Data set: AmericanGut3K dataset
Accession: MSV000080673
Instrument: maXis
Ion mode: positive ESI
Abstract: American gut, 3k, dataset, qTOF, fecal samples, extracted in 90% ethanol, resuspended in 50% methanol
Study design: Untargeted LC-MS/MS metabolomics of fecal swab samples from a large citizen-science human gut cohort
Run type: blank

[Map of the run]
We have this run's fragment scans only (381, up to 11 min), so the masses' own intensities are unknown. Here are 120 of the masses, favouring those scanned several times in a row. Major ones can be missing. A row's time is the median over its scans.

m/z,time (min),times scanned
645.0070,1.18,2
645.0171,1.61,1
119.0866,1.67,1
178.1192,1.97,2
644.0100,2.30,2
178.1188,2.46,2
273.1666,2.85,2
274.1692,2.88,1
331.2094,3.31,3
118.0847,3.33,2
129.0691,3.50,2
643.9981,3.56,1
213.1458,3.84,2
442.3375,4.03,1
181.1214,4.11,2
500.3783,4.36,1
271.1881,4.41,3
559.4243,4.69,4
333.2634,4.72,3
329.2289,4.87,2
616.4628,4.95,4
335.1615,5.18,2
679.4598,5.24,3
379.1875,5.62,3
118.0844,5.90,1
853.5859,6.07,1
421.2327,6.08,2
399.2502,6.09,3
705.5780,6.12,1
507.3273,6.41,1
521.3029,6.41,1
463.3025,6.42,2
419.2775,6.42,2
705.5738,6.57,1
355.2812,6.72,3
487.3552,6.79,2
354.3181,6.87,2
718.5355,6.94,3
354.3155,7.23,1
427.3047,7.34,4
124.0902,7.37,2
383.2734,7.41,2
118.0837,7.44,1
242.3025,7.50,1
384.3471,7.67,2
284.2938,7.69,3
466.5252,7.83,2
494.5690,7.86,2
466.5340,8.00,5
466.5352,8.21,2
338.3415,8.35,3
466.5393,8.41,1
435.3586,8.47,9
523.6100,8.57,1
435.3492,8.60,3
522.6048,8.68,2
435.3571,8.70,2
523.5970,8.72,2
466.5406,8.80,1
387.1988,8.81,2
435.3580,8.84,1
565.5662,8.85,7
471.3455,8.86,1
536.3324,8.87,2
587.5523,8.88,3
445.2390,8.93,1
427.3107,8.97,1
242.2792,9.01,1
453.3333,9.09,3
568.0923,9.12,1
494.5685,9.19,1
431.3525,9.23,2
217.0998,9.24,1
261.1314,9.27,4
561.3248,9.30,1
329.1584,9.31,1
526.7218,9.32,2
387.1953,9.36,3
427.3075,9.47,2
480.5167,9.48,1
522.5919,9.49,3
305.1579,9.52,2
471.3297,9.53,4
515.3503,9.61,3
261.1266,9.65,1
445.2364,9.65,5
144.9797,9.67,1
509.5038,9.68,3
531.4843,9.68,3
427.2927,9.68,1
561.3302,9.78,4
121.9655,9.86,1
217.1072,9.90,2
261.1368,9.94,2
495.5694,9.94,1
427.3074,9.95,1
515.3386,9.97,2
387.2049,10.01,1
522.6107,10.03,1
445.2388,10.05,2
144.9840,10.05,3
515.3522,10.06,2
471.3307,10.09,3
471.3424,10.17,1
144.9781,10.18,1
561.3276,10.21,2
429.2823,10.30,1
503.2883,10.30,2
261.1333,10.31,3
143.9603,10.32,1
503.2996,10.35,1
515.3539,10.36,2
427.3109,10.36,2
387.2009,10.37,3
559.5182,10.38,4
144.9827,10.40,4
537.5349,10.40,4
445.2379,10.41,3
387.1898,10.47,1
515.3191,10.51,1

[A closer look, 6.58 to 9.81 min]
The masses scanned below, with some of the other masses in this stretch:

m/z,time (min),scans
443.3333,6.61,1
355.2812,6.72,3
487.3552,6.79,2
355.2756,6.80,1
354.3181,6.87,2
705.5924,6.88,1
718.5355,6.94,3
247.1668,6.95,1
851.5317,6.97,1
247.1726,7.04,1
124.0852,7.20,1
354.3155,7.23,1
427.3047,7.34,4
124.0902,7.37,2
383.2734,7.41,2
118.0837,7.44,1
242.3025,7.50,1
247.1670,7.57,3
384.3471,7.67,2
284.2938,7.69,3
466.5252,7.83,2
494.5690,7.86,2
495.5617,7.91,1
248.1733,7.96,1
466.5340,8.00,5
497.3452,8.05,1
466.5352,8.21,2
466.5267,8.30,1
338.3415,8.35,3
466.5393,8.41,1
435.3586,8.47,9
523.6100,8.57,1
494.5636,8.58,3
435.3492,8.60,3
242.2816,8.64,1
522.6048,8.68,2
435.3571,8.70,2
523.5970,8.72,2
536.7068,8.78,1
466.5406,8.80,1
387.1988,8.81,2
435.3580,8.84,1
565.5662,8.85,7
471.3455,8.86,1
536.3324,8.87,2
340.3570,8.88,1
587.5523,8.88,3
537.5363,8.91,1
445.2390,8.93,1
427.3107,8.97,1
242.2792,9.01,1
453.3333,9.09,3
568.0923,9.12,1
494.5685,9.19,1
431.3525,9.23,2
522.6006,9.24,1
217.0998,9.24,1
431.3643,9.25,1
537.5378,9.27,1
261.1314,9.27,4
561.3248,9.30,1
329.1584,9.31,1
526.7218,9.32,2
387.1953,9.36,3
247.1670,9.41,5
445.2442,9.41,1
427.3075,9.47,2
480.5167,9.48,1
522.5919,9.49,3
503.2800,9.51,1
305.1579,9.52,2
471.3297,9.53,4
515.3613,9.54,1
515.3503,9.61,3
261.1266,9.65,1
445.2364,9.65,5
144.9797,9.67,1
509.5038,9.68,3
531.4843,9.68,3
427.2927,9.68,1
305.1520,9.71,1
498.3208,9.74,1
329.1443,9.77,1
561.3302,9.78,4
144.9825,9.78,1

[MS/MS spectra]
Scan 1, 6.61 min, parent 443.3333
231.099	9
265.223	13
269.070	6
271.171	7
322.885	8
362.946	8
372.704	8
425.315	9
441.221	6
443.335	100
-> The ion is C23H48NaO6+. Another ion of the same compound would help confirm this.

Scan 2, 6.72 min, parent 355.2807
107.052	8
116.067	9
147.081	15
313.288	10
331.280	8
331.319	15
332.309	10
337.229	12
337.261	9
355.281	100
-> Best ion formula, uncertain: C19H40NaO4+. Another ion of the same compound would help confirm this.

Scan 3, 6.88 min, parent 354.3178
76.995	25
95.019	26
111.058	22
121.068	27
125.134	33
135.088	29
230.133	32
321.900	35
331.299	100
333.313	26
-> No confident formula. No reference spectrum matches.

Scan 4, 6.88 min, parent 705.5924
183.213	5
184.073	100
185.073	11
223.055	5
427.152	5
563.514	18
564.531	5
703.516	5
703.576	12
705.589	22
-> SM 34:0;O2, C39H81N2O6P, [M+H]+; sphingomyelin by its class-specific fragments. Sum composition; the individual chains are not resolved.
Fragment ions:
184.073 C5H15NO4P+
563.514 C33H72O4P+
564.531 C36H70NO3+
705.589 precursor

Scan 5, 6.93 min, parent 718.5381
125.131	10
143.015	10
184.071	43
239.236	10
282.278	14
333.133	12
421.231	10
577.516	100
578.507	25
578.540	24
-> The ion is C39H77NO8P+.
Fragment ions:
239.236 C16H31O+
282.278 C18H36NO+
421.231 C20H38O7P+
577.516 C37H69O4+

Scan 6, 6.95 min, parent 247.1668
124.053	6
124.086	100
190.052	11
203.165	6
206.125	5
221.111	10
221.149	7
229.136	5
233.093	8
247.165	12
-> Best ion formula, uncertain: C12H19N6+. A better scan would help confirm this.
Fragment ions:
124.086 C6H10N3+
247.165 precursor

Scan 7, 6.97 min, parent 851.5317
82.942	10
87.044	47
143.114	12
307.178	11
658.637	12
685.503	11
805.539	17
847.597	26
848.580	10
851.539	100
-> Low-mass fragments fit 87.044 C4H7O2+. No confident formula. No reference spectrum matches.

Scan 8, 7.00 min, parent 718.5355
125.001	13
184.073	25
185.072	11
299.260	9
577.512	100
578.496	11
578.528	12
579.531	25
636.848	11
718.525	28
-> The ion is C39H77NO8P+. Class: Glycerophospholipids.
Fragment ions:
184.073 C5H15NO4P+
578.528 C33H73NO4P+
579.531 C37H71O4+

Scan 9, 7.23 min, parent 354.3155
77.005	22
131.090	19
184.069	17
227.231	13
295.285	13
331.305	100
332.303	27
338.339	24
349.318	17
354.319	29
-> No confident formula. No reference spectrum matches.

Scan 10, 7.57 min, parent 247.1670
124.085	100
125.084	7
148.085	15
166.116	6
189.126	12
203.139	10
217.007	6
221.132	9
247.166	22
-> The ion is C12H19N6+. A better scan would help confirm this.

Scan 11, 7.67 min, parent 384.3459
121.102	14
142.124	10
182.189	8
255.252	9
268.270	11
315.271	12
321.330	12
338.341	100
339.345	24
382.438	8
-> The ion is C23H46NO3+.
Fragment ions:
182.189 C12H24N+
338.341 C22H44NO+ loss of CH2O2

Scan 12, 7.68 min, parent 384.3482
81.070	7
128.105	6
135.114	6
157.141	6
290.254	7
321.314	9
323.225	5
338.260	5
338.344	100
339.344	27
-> The ion is C23H46NO3+. A better scan would help confirm this.

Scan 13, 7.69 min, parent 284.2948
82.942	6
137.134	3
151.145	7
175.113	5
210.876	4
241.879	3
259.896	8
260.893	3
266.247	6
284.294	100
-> The ion is C18H38NO+.

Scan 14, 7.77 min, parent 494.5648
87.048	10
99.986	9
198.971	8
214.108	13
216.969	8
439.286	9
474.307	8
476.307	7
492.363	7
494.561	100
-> Best ion formula, uncertain: C34H72N+. A better scan would help confirm this.

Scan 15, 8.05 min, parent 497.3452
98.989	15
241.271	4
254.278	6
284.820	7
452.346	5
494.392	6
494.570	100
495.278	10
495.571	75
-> Best ion formula, uncertain: C28H49O7+. A better scan would help confirm this. Some main peaks are unassigned, so the spectrum may be mixed.

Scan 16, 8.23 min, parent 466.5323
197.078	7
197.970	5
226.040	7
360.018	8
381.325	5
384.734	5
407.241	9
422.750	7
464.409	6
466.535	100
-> Best ion formula, uncertain: C32H68N+. A better scan would help confirm this.

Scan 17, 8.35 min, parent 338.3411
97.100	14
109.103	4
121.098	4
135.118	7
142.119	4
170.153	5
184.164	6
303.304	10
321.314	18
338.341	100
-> Tentatively the lipid FA 22:1 amide (C22H43NO, [M+H]+).
Fragment ions:
97.100 C7H13+
170.153 C10H20NO+
303.304 C22H39+ loss of H2O + NH3
321.314 C22H41O+ loss of NH3
338.341 precursor

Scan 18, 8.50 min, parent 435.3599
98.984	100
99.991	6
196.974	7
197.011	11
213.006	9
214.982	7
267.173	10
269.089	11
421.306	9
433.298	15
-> [M+H]+ of C24H51O4P; best candidate, uncertain: Tris(2-ethylhexyl)phosphate, CCCCC(CC)COP(=O)(OCC(CC)CCCC)OCC(CC)CCCC. Class: Organic phosphoric acids and derivatives.
Possible structures for C24H51O4P [M+H]+ (probability):
Tris(2-ethylhexyl)phosphate, CCCCC(CC)COP(=O)(OCC(CC)CCCC)OCC(CC)CCCC (61%)
dodecyl dihexyl phosphate, CCCCCCCCCCCCOP(=O)(OCCCCCC)OCCCCCC (8%)
trioctyl phosphate, CCCCCCCCOP(=O)(OCCCCCCCC)OCCCCCCCC (6%)
didodecyl hydrogen phosphate, CCCCCCCCCCCCOP(=O)(O)OCCCCCCCCCCCC (3%)
none of these (22%)
Fragment ions:
98.984 H4O4P+
267.173 C12H28O4P+

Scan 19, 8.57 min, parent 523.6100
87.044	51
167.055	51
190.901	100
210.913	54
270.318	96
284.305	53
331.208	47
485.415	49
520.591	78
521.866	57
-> Low-mass fragments fit 87.044 C4H7O2+. No confident formula. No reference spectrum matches.

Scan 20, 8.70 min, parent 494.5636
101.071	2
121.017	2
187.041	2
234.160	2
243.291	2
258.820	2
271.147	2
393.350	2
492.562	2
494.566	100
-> Best ion formula, uncertain: C34H72N+. A better scan would help confirm this.

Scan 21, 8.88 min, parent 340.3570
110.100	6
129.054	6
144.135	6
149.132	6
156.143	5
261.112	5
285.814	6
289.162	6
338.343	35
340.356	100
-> Best ion formula, uncertain: C22H46NO+.

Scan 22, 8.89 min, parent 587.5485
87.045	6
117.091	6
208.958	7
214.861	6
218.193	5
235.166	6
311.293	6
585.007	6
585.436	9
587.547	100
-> Best ion formula, uncertain: C36H72N2NaO2+. Another ion of the same compound would help confirm this.

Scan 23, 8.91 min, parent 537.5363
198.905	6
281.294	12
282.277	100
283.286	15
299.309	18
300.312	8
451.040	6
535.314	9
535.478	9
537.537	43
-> Best ion formula, uncertain: C34H69N2O2+. Class: Fatty Acyls.
Possible structures for C34H68N2O2 [M+H]+ (probability):
N-[2-(hexadecanoylamino)ethyl]hexadecanamide, CCCCCCCCCCCCCCCC(=O)NCCNC(=O)CCCCCCCCCCCCCCC (37%)
none of these (63%)
Fragment ions:
281.294 C18H37N2+
282.277 C18H36NO+
537.537 precursor

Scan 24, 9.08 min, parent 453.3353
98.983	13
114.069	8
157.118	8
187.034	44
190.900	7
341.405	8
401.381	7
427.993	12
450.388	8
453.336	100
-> The ion is C30H45O3+. A better scan would help confirm this.

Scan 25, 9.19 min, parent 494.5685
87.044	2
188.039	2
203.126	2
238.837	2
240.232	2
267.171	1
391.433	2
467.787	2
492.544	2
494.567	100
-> Best ion formula, uncertain: C34H72N+. A better scan would help confirm this.

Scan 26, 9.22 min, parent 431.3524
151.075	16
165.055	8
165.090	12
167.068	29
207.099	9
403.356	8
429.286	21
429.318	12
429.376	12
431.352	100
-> Best ion formula, uncertain: C28H47O3+.

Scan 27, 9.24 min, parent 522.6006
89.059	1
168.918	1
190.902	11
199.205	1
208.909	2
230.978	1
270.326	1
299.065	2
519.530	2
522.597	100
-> Best ion formula, uncertain: C36H76N+. A better scan would help confirm this.

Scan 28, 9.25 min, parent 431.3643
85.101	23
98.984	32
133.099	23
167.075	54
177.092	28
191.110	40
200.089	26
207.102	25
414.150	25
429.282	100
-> The ion is C30H48Na+. Another ion of the same compound would help confirm this.

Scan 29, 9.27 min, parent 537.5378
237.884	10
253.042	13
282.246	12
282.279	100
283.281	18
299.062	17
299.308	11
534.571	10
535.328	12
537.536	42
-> Best ion formula, uncertain: C34H69N2O2+.

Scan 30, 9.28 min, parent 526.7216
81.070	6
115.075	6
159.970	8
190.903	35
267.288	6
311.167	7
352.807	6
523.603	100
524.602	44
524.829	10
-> Reads as inorganic or metal-containing ion.

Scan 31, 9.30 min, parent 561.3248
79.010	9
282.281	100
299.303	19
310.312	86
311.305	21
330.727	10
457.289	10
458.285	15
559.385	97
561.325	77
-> No confident formula. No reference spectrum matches.

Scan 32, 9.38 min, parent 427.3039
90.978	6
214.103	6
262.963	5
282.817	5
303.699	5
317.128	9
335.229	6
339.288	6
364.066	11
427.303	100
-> Best ion formula, uncertain: C22H44NaO6+. A better scan would help confirm this.

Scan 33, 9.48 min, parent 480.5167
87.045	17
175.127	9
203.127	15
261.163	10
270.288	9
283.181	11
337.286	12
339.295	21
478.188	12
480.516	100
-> Best ion formula, uncertain: C32H66NO+. A better scan would help confirm this.

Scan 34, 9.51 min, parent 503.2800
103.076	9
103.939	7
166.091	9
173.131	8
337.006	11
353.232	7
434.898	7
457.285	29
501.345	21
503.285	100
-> Low-mass fragments fit 173.131 C13H17+, 103.076 C5H11O2+. No confident formula. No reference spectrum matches.

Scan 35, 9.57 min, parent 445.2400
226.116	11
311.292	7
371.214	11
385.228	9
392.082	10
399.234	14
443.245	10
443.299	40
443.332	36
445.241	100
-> Best ion formula, uncertain: C27H30FN4O+. A better scan would help confirm this.

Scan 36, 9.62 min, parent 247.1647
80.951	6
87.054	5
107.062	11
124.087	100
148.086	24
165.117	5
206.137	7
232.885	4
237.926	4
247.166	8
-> Best ion formula, uncertain: C12H19N6+.
Fragment ions:
124.087 C6H10N3+
148.086 C8H10N3+ loss of C4H9N3
247.166 precursor

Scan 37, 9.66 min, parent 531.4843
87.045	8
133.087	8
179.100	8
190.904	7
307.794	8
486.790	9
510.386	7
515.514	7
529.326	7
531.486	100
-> The ion is C32H64N2NaO2+. Another ion of the same compound would help confirm this.

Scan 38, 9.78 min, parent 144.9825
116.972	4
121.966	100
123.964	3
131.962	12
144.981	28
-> Reads as inorganic or metal-containing ion.

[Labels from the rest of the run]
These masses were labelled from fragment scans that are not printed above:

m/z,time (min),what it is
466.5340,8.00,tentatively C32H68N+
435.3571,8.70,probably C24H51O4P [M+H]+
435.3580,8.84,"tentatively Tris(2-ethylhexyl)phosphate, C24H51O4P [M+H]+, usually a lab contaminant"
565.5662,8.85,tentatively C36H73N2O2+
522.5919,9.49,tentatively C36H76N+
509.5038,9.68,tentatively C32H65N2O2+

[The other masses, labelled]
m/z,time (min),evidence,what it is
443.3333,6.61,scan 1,probably C23H48NaO6+
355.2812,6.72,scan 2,tentatively C19H40NaO4+
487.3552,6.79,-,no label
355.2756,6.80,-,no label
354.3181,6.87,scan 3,no label
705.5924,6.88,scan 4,"SM 34:0;O2, C39H81N2O6P [M+H]+"
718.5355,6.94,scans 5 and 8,C39H77NO8P+
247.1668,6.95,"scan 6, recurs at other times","tentatively C12H19N6+ (perhaps background, or a peak's tail)"
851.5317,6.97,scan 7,no label
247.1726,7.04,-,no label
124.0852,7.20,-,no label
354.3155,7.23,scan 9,no label
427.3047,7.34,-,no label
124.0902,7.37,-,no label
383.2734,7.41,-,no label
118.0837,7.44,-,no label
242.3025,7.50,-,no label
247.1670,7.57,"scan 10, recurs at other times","probably C12H19N6+ (perhaps background, or a peak's tail)"
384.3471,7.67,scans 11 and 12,C23H46NO3+
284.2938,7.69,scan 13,probably C18H38NO+
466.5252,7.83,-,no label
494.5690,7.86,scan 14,tentatively C34H72N+
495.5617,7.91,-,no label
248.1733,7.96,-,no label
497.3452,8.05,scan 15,tentatively C28H49O7+ (the spectrum may be mixed)
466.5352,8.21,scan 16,tentatively C32H68N+
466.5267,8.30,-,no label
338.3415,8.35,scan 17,"tentatively FA 22:1 amide, C22H43NO [M+H]+, usually a lab contaminant"
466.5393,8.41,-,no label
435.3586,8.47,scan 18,"tentatively Tris(2-ethylhexyl)phosphate, C24H51O4P [M+H]+, usually a lab contaminant"
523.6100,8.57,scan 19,no label
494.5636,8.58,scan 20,tentatively C34H72N+
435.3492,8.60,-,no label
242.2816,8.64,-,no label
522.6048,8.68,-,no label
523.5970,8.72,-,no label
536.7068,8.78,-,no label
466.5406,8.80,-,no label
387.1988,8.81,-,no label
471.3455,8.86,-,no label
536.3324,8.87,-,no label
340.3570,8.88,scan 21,tentatively C22H46NO+
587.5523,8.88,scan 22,tentatively C36H72N2NaO2+
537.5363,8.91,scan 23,tentatively C34H69N2O2+
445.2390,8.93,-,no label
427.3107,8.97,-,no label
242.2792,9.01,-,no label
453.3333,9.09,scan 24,probably C30H45O3+
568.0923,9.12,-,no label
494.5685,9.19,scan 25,tentatively C34H72N+
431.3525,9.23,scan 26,tentatively C28H47O3+
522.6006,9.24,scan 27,tentatively C36H76N+
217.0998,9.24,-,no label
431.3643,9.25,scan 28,probably C30H48Na+
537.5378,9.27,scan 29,tentatively C34H69N2O2+
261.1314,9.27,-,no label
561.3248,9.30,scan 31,no label
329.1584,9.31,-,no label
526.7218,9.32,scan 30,probably an inorganic or metal-containing ion
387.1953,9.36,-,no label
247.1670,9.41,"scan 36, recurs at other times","tentatively C12H19N6+ (perhaps background, or a peak's tail)"
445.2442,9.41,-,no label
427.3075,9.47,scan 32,tentatively C22H44NaO6+
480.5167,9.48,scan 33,tentatively C32H66NO+
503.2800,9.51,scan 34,no label
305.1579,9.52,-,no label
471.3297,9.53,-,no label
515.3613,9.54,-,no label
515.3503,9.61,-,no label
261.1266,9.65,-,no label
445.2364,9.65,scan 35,tentatively C27H30FN4O+
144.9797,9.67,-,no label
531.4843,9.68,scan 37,probably C32H64N2NaO2+
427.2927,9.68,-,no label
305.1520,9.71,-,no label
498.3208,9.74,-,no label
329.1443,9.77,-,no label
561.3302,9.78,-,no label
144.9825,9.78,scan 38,probably an inorganic or metal-containing ion